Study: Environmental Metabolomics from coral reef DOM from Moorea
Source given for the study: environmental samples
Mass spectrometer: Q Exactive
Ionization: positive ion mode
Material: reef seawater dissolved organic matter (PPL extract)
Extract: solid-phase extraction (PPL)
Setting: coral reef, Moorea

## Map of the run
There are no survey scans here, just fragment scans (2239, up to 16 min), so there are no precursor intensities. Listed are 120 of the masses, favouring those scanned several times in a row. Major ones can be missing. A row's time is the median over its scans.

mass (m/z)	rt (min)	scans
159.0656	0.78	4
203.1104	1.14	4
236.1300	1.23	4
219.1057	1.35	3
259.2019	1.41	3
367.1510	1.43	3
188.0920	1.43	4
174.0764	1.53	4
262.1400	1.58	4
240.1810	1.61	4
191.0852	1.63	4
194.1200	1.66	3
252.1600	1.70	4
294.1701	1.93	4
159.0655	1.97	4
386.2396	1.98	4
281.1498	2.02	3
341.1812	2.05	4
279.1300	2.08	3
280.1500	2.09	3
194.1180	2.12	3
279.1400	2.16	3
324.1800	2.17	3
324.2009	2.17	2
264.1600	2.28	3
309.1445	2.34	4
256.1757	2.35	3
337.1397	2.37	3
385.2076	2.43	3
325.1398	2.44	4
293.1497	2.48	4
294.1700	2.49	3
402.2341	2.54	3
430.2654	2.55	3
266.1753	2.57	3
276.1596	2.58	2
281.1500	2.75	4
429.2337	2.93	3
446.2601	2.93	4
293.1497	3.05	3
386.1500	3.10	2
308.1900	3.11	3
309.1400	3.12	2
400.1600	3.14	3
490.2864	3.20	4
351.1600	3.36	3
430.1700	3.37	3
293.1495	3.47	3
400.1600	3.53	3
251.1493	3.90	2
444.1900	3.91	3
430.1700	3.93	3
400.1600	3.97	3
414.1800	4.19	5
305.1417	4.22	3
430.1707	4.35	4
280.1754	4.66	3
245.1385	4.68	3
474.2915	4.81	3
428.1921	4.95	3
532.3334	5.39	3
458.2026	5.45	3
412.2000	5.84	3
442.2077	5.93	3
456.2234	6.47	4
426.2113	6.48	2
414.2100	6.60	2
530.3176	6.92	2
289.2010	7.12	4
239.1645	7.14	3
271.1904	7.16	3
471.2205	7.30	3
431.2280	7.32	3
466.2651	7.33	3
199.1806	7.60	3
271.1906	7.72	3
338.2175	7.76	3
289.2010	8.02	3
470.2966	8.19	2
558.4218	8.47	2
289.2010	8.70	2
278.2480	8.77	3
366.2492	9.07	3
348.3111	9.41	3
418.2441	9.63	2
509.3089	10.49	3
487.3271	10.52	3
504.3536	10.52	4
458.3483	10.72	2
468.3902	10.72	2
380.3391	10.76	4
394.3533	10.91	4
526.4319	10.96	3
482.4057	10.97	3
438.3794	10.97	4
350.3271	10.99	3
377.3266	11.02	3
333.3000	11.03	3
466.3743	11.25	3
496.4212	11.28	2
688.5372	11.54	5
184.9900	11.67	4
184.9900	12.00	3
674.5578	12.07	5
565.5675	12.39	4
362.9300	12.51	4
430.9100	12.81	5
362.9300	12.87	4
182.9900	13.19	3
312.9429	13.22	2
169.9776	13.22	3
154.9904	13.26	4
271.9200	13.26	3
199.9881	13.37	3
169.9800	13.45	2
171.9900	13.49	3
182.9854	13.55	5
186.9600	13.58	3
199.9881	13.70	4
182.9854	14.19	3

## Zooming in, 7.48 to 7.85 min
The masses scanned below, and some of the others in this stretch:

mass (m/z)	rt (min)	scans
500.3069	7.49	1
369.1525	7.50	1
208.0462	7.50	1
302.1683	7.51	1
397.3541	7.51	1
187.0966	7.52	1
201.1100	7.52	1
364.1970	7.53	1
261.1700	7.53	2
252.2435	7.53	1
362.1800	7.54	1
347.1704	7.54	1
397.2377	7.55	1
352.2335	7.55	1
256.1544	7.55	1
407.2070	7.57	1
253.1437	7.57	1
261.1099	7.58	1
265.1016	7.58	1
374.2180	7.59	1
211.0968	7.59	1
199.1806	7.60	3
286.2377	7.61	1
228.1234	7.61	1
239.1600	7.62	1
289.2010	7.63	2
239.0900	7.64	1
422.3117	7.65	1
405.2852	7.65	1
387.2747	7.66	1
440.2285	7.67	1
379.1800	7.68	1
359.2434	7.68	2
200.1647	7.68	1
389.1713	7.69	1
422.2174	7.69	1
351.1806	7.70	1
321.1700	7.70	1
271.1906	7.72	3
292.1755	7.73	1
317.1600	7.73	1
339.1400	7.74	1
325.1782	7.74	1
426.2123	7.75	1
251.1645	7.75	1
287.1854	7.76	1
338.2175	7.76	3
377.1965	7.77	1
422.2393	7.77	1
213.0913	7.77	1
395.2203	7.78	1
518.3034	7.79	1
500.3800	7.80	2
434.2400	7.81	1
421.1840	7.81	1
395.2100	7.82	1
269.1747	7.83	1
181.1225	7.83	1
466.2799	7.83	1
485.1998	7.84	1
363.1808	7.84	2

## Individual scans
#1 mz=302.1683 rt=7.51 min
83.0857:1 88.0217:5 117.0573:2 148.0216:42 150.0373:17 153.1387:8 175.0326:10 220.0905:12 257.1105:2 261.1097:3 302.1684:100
Tentative formulas, best first: C17H24N3S+, score 0.32. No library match.

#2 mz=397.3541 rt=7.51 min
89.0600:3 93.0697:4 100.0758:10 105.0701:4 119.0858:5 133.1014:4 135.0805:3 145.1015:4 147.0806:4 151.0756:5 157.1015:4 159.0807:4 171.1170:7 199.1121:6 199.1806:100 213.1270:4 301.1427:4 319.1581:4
Ion formula probably C22H45N4O2+. Another ion of the same compound would help confirm this.
Peak formulas, by exact mass:
- m/z 199.1806 C11H23N2O+
- m/z 199.1121 C14H15O+
- m/z 171.1170 C13H15+
- m/z 157.1015 C12H13+
- m/z 151.0756 C9H11O2+
- m/z 147.0806 C10H11O+
- m/z 145.1015 C11H13+
- m/z 133.1014 C10H13+
- m/z 119.0858 C9H11+
- m/z 105.0701 C8H9+
- m/z 100.0758 C5H10NO+

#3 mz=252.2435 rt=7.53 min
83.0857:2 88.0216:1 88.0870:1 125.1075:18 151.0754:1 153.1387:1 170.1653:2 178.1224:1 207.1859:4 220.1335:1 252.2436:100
Tentatively 2,3-dicyclohexyl-1,1-dimethylguanidine, CN(C)C(=NC1CCCCC1)NC1CCCCC1 (C15H29N3, [M+H]+). Class: Organonitrogen compounds.
Peak formulas, by exact mass:
- m/z 252.2436 C15H30N3+ (precursor)
- m/z 207.1859 C13H23N2+ loss of C2H7N
- m/z 170.1653 C9H20N3+ loss of C6H10
- m/z 153.1387 C9H17N2+ loss of C6H13N
- m/z 125.1075 C7H13N2+
- m/z 83.0857 C6H11+
Candidates for C15H29N3 [M+H]+, with the chance of each:
- 2,3-dicyclohexyl-1,1-dimethylguanidine, CN(C)C(=NC1CCCCC1)NC1CCCCC1 51%
- none of these 49%

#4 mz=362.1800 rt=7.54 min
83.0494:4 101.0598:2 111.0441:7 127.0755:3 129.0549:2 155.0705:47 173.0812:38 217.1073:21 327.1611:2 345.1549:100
Tentatively 1,4,11,14-tetraoxacycloicosane-5,10,15,20-tetrone, O=C1CCCCC(=O)OCCOC(=O)CCCCC(=O)OCCO1 (C16H24O8, [M+NH4]+). Class: Carboxylic acids and derivatives.
Peak formulas, by exact mass:
- m/z 345.1549 C16H25O8+ loss of NH3
- m/z 217.1073 C10H17O5+
- m/z 173.0812 C8H13O4+
- m/z 155.0705 C8H11O3+
- m/z 111.0441 C6H7O2+
Candidates for C16H24O8 [M+NH4]+, with the chance of each:
- 1,4,11,14-tetraoxacycloicosane-5,10,15,20-tetrone, O=C1CCCCC(=O)OCCOC(=O)CCCCC(=O)OCCO1 54%
- 1,6,11,16-tetraoxacycloicosane-2,5,12,15-tetrone, O=C1CCC(=O)OCCCCOC(=O)CCC(=O)OCCCCO1 3%
- none of these 43%

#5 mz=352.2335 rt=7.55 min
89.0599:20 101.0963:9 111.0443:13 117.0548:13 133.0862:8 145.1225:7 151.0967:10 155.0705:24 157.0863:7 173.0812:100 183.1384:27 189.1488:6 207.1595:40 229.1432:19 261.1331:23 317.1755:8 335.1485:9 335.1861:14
Tentatively 6-[2-[2-(2-butoxyethoxy)ethoxy]ethoxy]-6-oxohexanoic acid, CCCCOCCOCCOCCOC(=O)CCCCC(=O)O (C16H30O7, [M+NH4]+).
Peak formulas, by exact mass:
- m/z 207.1595 C10H23O4+
- m/z 189.1488 C10H21O3+
- m/z 183.1384 C11H19O2+
- m/z 173.0812 C8H13O4+
- m/z 157.0863 C8H13O3+
- m/z 155.0705 C8H11O3+
- m/z 151.0967 C6H15O4+
- m/z 145.1225 C8H17O2+
- m/z 133.0862 C6H13O3+
- m/z 117.0548 C5H9O3+
- m/z 111.0443 C6H7O2+
- m/z 101.0963 C6H13O+
- m/z 89.0599 C4H9O2+
Candidates for C16H30O7 [M+NH4]+, with the chance of each:
- 6-[2-[2-(2-butoxyethoxy)ethoxy]ethoxy]-6-oxohexanoic acid, CCCCOCCOCCOCCOC(=O)CCCCC(=O)O 55%
- none of these 45%

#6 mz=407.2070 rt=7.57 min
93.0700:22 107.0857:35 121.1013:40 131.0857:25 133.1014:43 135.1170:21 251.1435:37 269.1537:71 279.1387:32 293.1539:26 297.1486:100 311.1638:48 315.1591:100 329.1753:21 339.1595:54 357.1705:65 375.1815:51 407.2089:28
Ion C22H31O7+, likely [M+H]+ of C22H30O7; structure open.
Peak formulas, by exact mass:
- m/z 407.2089 C22H31O7+ (precursor)
- m/z 375.1815 C21H27O6+ loss of CH4O
- m/z 357.1705 C21H25O5+
- m/z 339.1595 C21H23O4+
- m/z 329.1753 C20H25O4+ loss of C2H6O3
- m/z 315.1591 C19H23O4+ loss of C3H8O3
- m/z 311.1638 C20H23O3+
- m/z 297.1486 C19H21O3+
- m/z 293.1539 C20H21O2+
- m/z 279.1387 C19H19O2+
- m/z 269.1537 C18H21O2+
- m/z 135.1170 C10H15+
- m/z 133.1014 C10H13+
- m/z 131.0857 C10H11+
- m/z 121.1013 C9H13+
- m/z 107.0857 C8H11+
- m/z 93.0700 C7H9+

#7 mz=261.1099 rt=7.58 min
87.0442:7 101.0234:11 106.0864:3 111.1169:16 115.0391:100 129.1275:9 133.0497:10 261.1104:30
Ion C13H18NaO4+, likely [M+Na]+ of C13H18O4; structure open. A better scan would help confirm this.
Peak formulas, by exact mass:
- m/z 261.1104 C13H18NaO4+ (precursor)
- m/z 133.0497 C5H9O4+
- m/z 115.0391 C5H7O3+
- m/z 111.1169 C8H15+
- m/z 101.0234 C4H5O3+
- m/z 87.0442 C4H7O2+

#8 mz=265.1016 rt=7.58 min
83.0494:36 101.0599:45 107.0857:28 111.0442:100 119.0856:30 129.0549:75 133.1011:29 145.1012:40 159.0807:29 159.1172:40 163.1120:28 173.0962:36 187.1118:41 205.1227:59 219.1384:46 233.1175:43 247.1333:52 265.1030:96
Low-mass fragments fit 163.1120 C11H15O+, 159.1172 C12H15+, 145.1012 C11H13+, 133.1011 C10H13+, 129.0549 C6H9O3+, 119.0856 C9H11+, 111.0442 C6H7O2+, 107.0857 C8H11+, 101.0599 C5H9O2+, 83.0494 C5H7O+. Formula: undetermined. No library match.

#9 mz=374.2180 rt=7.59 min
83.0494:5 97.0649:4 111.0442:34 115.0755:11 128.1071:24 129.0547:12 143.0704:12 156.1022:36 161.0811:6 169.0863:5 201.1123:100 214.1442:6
Ion formula probably C18H32NO7+.
Peak formulas, by exact mass:
- m/z 214.1442 C11H20NO3+
- m/z 201.1123 C10H17O4+
- m/z 169.0863 C9H13O3+
- m/z 161.0811 C7H13O4+
- m/z 156.1022 C8H14NO2+
- m/z 143.0704 C7H11O3+
- m/z 129.0547 C6H9O3+
- m/z 128.1071 C7H14NO+
- m/z 115.0755 C6H11O2+
- m/z 111.0442 C6H7O2+
- m/z 83.0494 C5H7O+

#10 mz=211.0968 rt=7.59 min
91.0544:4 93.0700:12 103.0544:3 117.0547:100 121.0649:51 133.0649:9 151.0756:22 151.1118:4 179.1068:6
Ion C11H15O4+, likely [M+H]+ of C11H14O4; structure open. Class: Phenol ethers.
Peak formulas, by exact mass:
- m/z 151.0756 C9H11O2+ loss of C2H4O2
- m/z 133.0649 C9H9O+ loss of C2H6O3
- m/z 121.0649 C8H9O+ loss of C3H6O3
- m/z 117.0547 C5H9O3+ loss of C6H6O
- m/z 93.0700 C7H9+

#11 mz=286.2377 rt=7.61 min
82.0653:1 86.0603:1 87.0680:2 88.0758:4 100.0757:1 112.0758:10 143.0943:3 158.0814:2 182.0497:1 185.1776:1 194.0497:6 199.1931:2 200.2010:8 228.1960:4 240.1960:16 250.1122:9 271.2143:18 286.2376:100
Ion formula probably C16H32NO3+.
Peak formulas, by exact mass:
- m/z 286.2376 C16H32NO3+ (precursor)
- m/z 240.1960 C14H26NO2+ loss of C2H6O
- m/z 228.1960 C13H26NO2+ loss of C3H6O
- m/z 200.2010 C12H26NO+ loss of C4H6O2
- m/z 158.0814 C7H12NO3+
- m/z 112.0758 C6H10NO+
- m/z 100.0757 C5H10NO+
- m/z 88.0758 C4H10NO+
- m/z 86.0603 C4H8NO+
- m/z 82.0653 C5H8N+

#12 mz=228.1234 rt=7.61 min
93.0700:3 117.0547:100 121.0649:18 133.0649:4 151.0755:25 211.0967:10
Comes out with scan 10, and the two masses fit one molecule, C11H14O4, as [M+H]+ there and [M+NH4]+ here. So this ion is probably C11H18NO4+.
Peak formulas, by exact mass:
- m/z 211.0967 C11H15O4+ loss of NH3
- m/z 151.0755 C9H11O2+ loss of C2H7NO2
- m/z 133.0649 C9H9O+
- m/z 121.0649 C8H9O+
- m/z 117.0547 C5H9O3+

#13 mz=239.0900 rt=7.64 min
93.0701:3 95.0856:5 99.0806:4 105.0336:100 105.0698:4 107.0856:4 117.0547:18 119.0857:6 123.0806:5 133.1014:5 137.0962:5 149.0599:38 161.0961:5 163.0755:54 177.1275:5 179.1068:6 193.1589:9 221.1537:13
Low-mass fragments fit 137.0962 C9H13O+, 133.1014 C10H13+, 119.0857 C9H11+, 117.0547 C5H9O3+, 95.0856 C7H11+. Formula: undetermined. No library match.

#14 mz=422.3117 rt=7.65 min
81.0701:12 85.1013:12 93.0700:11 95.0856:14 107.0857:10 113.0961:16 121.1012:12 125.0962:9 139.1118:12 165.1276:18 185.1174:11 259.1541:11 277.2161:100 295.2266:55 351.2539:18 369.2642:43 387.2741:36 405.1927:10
Tentatively the lipid MG 18:1;O3 (C21H40O7, [M+NH4]+).
Peak formulas, by exact mass:
- m/z 387.2741 C21H39O6+ loss of H2O + NH3
- m/z 369.2642 C21H37O5+ loss of 2 H2O + NH3
- m/z 351.2539 C21H35O4+
- m/z 295.2266 C18H31O3+
- m/z 277.2161 C18H29O2+
- m/z 185.1174 C10H17O3+
- m/z 165.1276 C11H17O+
- m/z 139.1118 C9H15O+
- m/z 125.0962 C8H13O+
- m/z 121.1012 C9H13+
- m/z 113.0961 C7H13O+
- m/z 107.0857 C8H11+
- m/z 95.0856 C7H11+
- m/z 93.0700 C7H9+
- m/z 85.1013 C6H13+
- m/z 81.0701 C6H9+

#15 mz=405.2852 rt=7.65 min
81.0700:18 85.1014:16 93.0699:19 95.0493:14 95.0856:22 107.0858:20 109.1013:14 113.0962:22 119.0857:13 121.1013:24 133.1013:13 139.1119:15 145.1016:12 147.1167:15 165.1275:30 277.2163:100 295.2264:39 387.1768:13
Appears at about the same time as scan 14, and together they fit one molecule, C21H40O7, as [M+NH4]+ there and [M+H]+ here. Tentatively the lipid MG 18:1;O3 (C21H40O7, [M+H]+).
Peak formulas, by exact mass:
- m/z 295.2264 C18H31O3+
- m/z 277.2163 C18H29O2+
- m/z 165.1275 C11H17O+
- m/z 147.1167 C11H15+
- m/z 145.1016 C11H13+
- m/z 139.1119 C9H15O+
- m/z 133.1013 C10H13+
- m/z 121.1013 C9H13+
- m/z 119.0857 C9H11+
- m/z 113.0962 C7H13O+
- m/z 109.1013 C8H13+
- m/z 107.0858 C8H11+
- m/z 95.0856 C7H11+
- m/z 95.0493 C6H7O+
- m/z 93.0699 C7H9+
- m/z 85.1014 C6H13+
- m/z 81.0700 C6H9+

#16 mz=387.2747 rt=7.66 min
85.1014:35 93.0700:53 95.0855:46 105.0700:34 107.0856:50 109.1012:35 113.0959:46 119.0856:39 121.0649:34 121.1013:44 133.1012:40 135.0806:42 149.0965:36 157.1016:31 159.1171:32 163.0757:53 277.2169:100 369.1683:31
Elutes with scan 14, and together they fit one molecule, C21H40O7, as [M+NH4]+ there and [M+H-H2O]+ here. So this ion is probably C21H39O6+.
Peak formulas, by exact mass:
- m/z 277.2169 C18H29O2+
- m/z 163.0757 C10H11O2+
- m/z 159.1171 C12H15+
- m/z 157.1016 C12H13+
- m/z 149.0965 C10H13O+
- m/z 135.0806 C9H11O+
- m/z 133.1012 C10H13+
- m/z 121.1013 C9H13+
- m/z 121.0649 C8H9O+
- m/z 119.0856 C9H11+
- m/z 113.0959 C7H13O+
- m/z 109.1012 C8H13+
- m/z 107.0856 C8H11+
- m/z 105.0700 C8H9+
- m/z 95.0855 C7H11+
- m/z 93.0700 C7H9+
- m/z 85.1014 C6H13+

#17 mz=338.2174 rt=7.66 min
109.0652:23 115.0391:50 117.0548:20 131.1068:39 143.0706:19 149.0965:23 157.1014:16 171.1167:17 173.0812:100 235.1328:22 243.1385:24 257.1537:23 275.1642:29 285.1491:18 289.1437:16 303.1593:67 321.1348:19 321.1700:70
Ion C15H32NO7+, likely [M+NH4]+ of C15H28O7; structure open. A better scan would help confirm this.
Peak formulas, by exact mass:
- m/z 235.1328 C14H19O3+
- m/z 173.0812 C8H13O4+
- m/z 171.1167 C13H15+
- m/z 157.1014 C12H13+
- m/z 149.0965 C10H13O+
- m/z 143.0706 C7H11O3+
- m/z 131.1068 C7H15O2+
- m/z 117.0548 C5H9O3+
- m/z 115.0391 C5H7O3+
- m/z 109.0652 C7H9O+

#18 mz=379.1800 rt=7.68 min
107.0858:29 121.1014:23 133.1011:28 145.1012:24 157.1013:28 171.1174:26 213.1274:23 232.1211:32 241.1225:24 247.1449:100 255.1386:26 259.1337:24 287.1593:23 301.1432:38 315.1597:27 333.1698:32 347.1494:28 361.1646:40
Low-mass fragments fit 171.1174 C13H15+, 157.1013 C12H13+, 145.1012 C11H13+, 133.1011 C10H13+, 121.1014 C9H13+, 107.0858 C8H11+. Formula: undetermined. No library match.

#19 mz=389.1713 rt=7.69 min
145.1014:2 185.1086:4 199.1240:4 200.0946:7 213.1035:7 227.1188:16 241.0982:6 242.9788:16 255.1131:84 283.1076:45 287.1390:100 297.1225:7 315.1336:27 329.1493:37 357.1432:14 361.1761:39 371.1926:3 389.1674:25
Ion C20H25N2O6+, likely [M+H]+ of C20H24N2O6; structure open.
Peak formulas, by exact mass:
- m/z 389.1674 C20H25N2O6+ (precursor)
- m/z 361.1761 C19H25N2O5+ loss of CO
- m/z 329.1493 C18H21N2O4+ loss of C2H4O2
- m/z 315.1336 C17H19N2O4+ loss of C3H6O2
- m/z 287.1390 C16H19N2O3+
- m/z 283.1076 C16H15N2O3+
- m/z 255.1131 C15H15N2O2+
- m/z 241.0982 C14H13N2O2+
- m/z 227.1188 C14H15N2O+
- m/z 213.1035 C13H13N2O+
- m/z 199.1240 C13H15N2+
- m/z 185.1086 C12H13N2+

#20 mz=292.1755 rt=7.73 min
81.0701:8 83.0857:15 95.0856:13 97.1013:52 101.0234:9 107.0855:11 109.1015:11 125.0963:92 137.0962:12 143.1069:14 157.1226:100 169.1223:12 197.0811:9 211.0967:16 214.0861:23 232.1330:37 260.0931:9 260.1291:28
Ion C13H26NO6+, likely [M+NH4]+ of C13H22O6; structure open. Class: Fatty Acyls.
Peak formulas, by exact mass:
- m/z 211.0967 C11H15O4+
- m/z 197.0811 C10H13O4+
- m/z 169.1223 C10H17O2+
- m/z 157.1226 C9H17O2+
- m/z 143.1069 C8H15O2+
- m/z 137.0962 C9H13O+
- m/z 125.0963 C8H13O+
- m/z 109.1015 C8H13+
- m/z 107.0855 C8H11+
- m/z 101.0234 C4H5O3+
- m/z 97.1013 C7H13+
- m/z 95.0856 C7H11+
- m/z 83.0857 C6H11+
- m/z 81.0701 C6H9+

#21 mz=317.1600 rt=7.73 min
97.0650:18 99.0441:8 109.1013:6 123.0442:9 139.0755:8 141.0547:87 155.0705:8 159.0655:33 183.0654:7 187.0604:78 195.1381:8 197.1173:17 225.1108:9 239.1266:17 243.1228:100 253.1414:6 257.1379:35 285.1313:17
Ion C15H25O7+, likely [M+H]+ of C15H24O7; structure open.
Peak formulas, by exact mass:
- m/z 257.1379 C13H21O5+ loss of C2H4O2
- m/z 243.1228 C12H19O5+ loss of C3H6O2
- m/z 197.1173 C11H17O3+
- m/z 195.1381 C12H19O2+
- m/z 187.0604 C8H11O5+
- m/z 183.0654 C9H11O4+
- m/z 159.0655 C7H11O4+
- m/z 155.0705 C8H11O3+
- m/z 141.0547 C7H9O3+
- m/z 139.0755 C8H11O2+
- m/z 123.0442 C7H7O2+
- m/z 109.1013 C8H13+
- m/z 99.0441 C5H7O2+
- m/z 97.0650 C6H9O+

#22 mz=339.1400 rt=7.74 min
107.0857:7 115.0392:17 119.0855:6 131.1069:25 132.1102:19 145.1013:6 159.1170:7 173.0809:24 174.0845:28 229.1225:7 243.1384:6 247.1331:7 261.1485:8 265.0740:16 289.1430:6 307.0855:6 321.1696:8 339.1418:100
Low-mass fragments fit 173.0809 C8H13O4+, 159.1170 C12H15+, 145.1013 C11H13+, 131.1069 C7H15O2+, 119.0855 C9H11+, 115.0392 C5H7O3+, 107.0857 C8H11+. Formula: undetermined. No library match.

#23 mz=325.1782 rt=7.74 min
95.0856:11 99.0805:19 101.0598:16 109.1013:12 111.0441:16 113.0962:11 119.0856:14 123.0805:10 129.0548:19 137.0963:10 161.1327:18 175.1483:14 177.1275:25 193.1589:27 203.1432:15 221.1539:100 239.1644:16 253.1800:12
Low-mass fragments fit 161.1327 C12H17+, 137.0963 C9H13O+, 129.0548 C6H9O3+, 123.0805 C8H11O+, 119.0856 C9H11+, 113.0962 C7H13O+, 111.0441 C6H7O2+, 109.1013 C8H13+, 101.0598 C5H9O2+, 99.0805 C6H11O+, 95.0856 C7H11+. Tentative formulas, best first: C14H30O6P+, score 0.36. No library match.

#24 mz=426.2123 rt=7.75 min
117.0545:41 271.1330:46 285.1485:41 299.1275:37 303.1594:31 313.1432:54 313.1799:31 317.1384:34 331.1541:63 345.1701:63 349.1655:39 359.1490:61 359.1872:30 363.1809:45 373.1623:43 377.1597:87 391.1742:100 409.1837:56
Ion C21H32NO8+, likely [M+NH4]+ of C21H28O8; structure open.
Peak formulas, by exact mass:
- m/z 377.1597 C20H25O7+
- m/z 363.1809 C20H27O6+ loss of CH5NO2
- m/z 359.1490 C20H23O6+
- m/z 349.1655 C19H25O6+ loss of C2H7NO2
- m/z 345.1701 C20H25O5+
- m/z 331.1541 C19H23O5+
- m/z 317.1384 C18H21O5+
- m/z 313.1799 C20H25O3+
- m/z 313.1432 C19H21O4+
- m/z 303.1594 C18H23O4+
- m/z 299.1275 C18H19O4+
- m/z 285.1485 C18H21O3+
- m/z 117.0545 C5H9O3+

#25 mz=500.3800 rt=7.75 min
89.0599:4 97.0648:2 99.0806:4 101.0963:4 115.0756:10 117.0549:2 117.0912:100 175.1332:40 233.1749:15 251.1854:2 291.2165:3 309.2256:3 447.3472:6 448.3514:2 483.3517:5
Likely PPG (8), CC(O)COC(C)COC(C)COC(C)COC(C)COC(C)COC(C)COC(C)CO (C24H50O9, [M+NH4]+). Class: Organooxygen compounds.
Peak formulas, by exact mass:
- m/z 233.1749 C12H25O4+
- m/z 175.1332 C9H19O3+
- m/z 117.0912 C6H13O2+
- m/z 115.0756 C6H11O2+
- m/z 101.0963 C6H13O+
- m/z 99.0806 C6H11O+
Candidates for C24H50O9 [M+NH4]+, with the chance of each:
- PPG (8), CC(O)COC(C)COC(C)COC(C)COC(C)COC(C)COC(C)COC(C)CO 75%
- OCCCOCCCOCCCOCCCOCCCOCCCOCCCOCCCO 5%
- CC(O)COC(C)COC(C)COC(C)COCC(C)OCC(C)OCC(C)OCC(C)O 4%
- none of these 16%

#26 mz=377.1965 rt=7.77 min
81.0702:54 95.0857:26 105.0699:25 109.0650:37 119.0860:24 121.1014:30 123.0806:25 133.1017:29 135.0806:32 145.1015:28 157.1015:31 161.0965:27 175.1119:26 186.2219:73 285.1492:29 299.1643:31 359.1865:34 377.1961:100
Ion C21H29O6+, likely [M+H]+ of C21H28O6; structure open.
Peak formulas, by exact mass:
- m/z 377.1961 C21H29O6+ (precursor)
- m/z 359.1865 C21H27O5+ loss of H2O
- m/z 299.1643 C19H23O3+ loss of C2H6O3
- m/z 285.1492 C18H21O3+ loss of C3H8O3
- m/z 175.1119 C12H15O+
- m/z 161.0965 C11H13O+
- m/z 157.1015 C12H13+
- m/z 145.1015 C11H13+
- m/z 135.0806 C9H11O+
- m/z 133.1017 C10H13+
- m/z 123.0806 C8H11O+
- m/z 121.1014 C9H13+
- m/z 119.0860 C9H11+
- m/z 109.0650 C7H9O+
- m/z 105.0699 C8H9+
- m/z 95.0857 C7H11+
- m/z 81.0702 C6H9+

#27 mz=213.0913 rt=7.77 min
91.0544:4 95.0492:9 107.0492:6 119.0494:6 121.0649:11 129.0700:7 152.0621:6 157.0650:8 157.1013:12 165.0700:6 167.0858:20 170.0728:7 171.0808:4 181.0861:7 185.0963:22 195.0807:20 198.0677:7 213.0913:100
Ion formula C14H13O2+; adduct and structure open.
Peak formulas, by exact mass:
- m/z 213.0913 C14H13O2+ (precursor)
- m/z 198.0677 C13H10O2+•
- m/z 195.0807 C14H11O+ loss of H2O
- m/z 185.0963 C13H13O+ loss of CO
- m/z 171.0808 C12H11O+ loss of C2H2O
- m/z 170.0728 C12H10O+•
- m/z 167.0858 C13H11+ loss of CH2O2
- m/z 165.0700 C13H9+ loss of CH4O2
- m/z 157.1013 C12H13+ loss of C2O2
- m/z 157.0650 C11H9O+ loss of C3H4O
- m/z 152.0621 C12H8+•
- m/z 129.0700 C10H9+ loss of C4H4O2
- m/z 121.0649 C8H9O+ loss of C6H4O
- m/z 119.0494 C8H7O+ loss of C6H6O
- m/z 107.0492 C7H7O+
- m/z 95.0492 C6H7O+
- m/z 91.0544 C7H7+

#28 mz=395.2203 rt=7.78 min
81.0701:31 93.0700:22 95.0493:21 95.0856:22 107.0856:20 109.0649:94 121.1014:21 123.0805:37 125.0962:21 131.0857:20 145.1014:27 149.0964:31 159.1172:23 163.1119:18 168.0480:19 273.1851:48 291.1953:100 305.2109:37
Ion formula probably C19H36ClO6+. Another ion of the same compound would help confirm this.
Peak formulas, by exact mass:
- m/z 305.2109 C19H29O3+
- m/z 291.1953 C18H27O3+
- m/z 273.1851 C18H25O2+
- m/z 163.1119 C11H15O+
- m/z 159.1172 C12H15+
- m/z 149.0964 C10H13O+
- m/z 145.1014 C11H13+
- m/z 131.0857 C10H11+
- m/z 125.0962 C8H13O+
- m/z 123.0805 C8H11O+
- m/z 121.1014 C9H13+
- m/z 109.0649 C7H9O+
- m/z 107.0856 C8H11+
- m/z 95.0856 C7H11+
- m/z 95.0493 C6H7O+
- m/z 93.0700 C7H9+
- m/z 81.0701 C6H9+

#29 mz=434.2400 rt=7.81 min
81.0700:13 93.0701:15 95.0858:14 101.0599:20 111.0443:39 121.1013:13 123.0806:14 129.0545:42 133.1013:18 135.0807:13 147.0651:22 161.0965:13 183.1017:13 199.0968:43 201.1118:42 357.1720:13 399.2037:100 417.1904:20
Ion C20H36NO9+, likely [M+NH4]+ of C20H32O9; structure open.
Peak formulas, by exact mass:
- m/z 201.1118 C10H17O4+
- m/z 199.0968 C10H15O4+
- m/z 183.1017 C10H15O3+
- m/z 161.0965 C11H13O+
- m/z 147.0651 C6H11O4+
- m/z 135.0807 C9H11O+
- m/z 133.1013 C10H13+
- m/z 129.0545 C6H9O3+
- m/z 123.0806 C8H11O+
- m/z 121.1013 C9H13+
- m/z 111.0443 C6H7O2+
- m/z 101.0599 C5H9O2+
- m/z 95.0858 C7H11+
- m/z 93.0701 C7H9+
- m/z 81.0700 C6H9+

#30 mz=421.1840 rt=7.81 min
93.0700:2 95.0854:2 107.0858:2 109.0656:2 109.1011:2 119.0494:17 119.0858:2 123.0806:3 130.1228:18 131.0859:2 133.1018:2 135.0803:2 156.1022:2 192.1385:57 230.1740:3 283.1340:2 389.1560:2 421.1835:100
Low-mass fragments fit 130.1228 C7H16NO+. Formula: undetermined. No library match.

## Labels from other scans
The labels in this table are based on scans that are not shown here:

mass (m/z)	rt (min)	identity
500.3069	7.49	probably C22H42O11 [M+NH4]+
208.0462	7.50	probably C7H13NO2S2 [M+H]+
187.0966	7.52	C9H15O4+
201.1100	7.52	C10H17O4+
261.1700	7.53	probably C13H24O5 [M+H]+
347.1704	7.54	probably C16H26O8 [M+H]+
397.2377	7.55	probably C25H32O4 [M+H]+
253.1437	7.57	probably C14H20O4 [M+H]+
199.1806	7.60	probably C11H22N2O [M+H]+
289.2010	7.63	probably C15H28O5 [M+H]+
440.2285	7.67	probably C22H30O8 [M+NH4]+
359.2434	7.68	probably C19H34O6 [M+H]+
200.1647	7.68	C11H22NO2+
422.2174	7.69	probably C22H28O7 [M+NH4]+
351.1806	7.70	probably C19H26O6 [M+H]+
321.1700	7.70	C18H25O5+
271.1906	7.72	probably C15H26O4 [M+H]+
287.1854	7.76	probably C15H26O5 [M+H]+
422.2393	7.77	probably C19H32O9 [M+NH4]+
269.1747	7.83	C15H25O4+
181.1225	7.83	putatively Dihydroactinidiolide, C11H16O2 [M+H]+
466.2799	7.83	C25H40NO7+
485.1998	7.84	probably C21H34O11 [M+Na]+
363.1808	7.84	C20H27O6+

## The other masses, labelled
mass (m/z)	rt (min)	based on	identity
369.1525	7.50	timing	probably [M+Na]+ of the molecule that gives 347.1704 (C16H26O8)
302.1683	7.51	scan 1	not assigned
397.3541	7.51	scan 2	tentatively C22H45N4O2+
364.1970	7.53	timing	probably [M+NH4]+ of the molecule that gives 347.1704 (C16H26O8)
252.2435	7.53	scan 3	tentatively 2,3-dicyclohexyl-1,1-dimethylguanidine, C15H29N3 [M+H]+, usually a lab contaminant
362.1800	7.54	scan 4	tentatively 1,4,11,14-tetraoxacycloicosane-5,10,15,20-tetrone, C16H24O8 [M+NH4]+, usually a lab contaminant
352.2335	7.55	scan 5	tentatively 6-[2-[2-(2-butoxyethoxy)ethoxy]ethoxy]-6-oxohexanoic acid, C16H30O7 [M+NH4]+, usually a lab contaminant
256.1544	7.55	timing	probably [M+NH4]+ of the molecule that gives 261.1099 (C13H18O4)
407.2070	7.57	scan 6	probably C22H30O7 [M+H]+
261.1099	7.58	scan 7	probably C13H18O4 [M+Na]+
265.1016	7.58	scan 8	not assigned
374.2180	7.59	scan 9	tentatively C18H32NO7+
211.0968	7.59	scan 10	probably C11H14O4 [M+H]+
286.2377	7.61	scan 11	tentatively C16H32NO3+
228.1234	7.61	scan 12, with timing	probably [M+NH4]+ of the molecule that gives 211.0968 (C11H14O4)
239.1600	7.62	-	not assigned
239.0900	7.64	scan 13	not assigned
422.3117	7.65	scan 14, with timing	probably [M+NH4]+ of the molecule that gives 405.2852 (tentatively MG 18:1;O3)
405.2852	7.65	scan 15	tentatively MG 18:1;O3, C21H40O7 [M+H]+
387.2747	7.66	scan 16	probably C21H39O6+
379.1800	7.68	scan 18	not assigned
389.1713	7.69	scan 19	probably C20H24N2O6 [M+H]+
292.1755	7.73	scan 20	probably C13H22O6 [M+NH4]+
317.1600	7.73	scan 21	probably C15H24O7 [M+H]+
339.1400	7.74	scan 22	not assigned
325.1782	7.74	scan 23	not assigned
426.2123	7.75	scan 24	probably C21H28O8 [M+NH4]+
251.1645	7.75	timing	probably [M+H-2H2O]+ of the molecule that gives 287.1854 (C15H26O5)
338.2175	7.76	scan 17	probably C15H28O7 [M+NH4]+
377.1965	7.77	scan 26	probably C21H28O6 [M+H]+
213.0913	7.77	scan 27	C14H13O2+
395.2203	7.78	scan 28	tentatively C19H36ClO6+
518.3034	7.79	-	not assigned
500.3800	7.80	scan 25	likely PPG (8), C24H50O9 [M+NH4]+, usually a lab contaminant
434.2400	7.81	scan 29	probably C20H32O9 [M+NH4]+
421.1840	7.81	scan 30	not assigned
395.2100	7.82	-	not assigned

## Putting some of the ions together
- At 7.54 min, 3 masses probably come from one molecule, C16H26O8: 347.1704 [M+H]+, 369.1525 [M+Na]+ and 364.1970 [M+NH4]+.
- At 7.58 min, 2 masses probably come from one molecule, C13H18O4: 261.1099 [M+Na]+ and 256.1544 [M+NH4]+.
- At 7.59 min, 2 masses probably come from one molecule, C11H14O4: 211.0968 [M+H]+ and 228.1234 [M+NH4]+.
- At 7.65 min, 2 masses probably come from one molecule, tentatively MG 18:1;O3 (C21H40O7): 405.2852 [M+H]+ and 422.3117 [M+NH4]+.
- At 7.76 min, 2 masses probably come from one molecule, C15H26O5: 287.1854 [M+H]+ and 251.1645 [M+H-2H2O]+.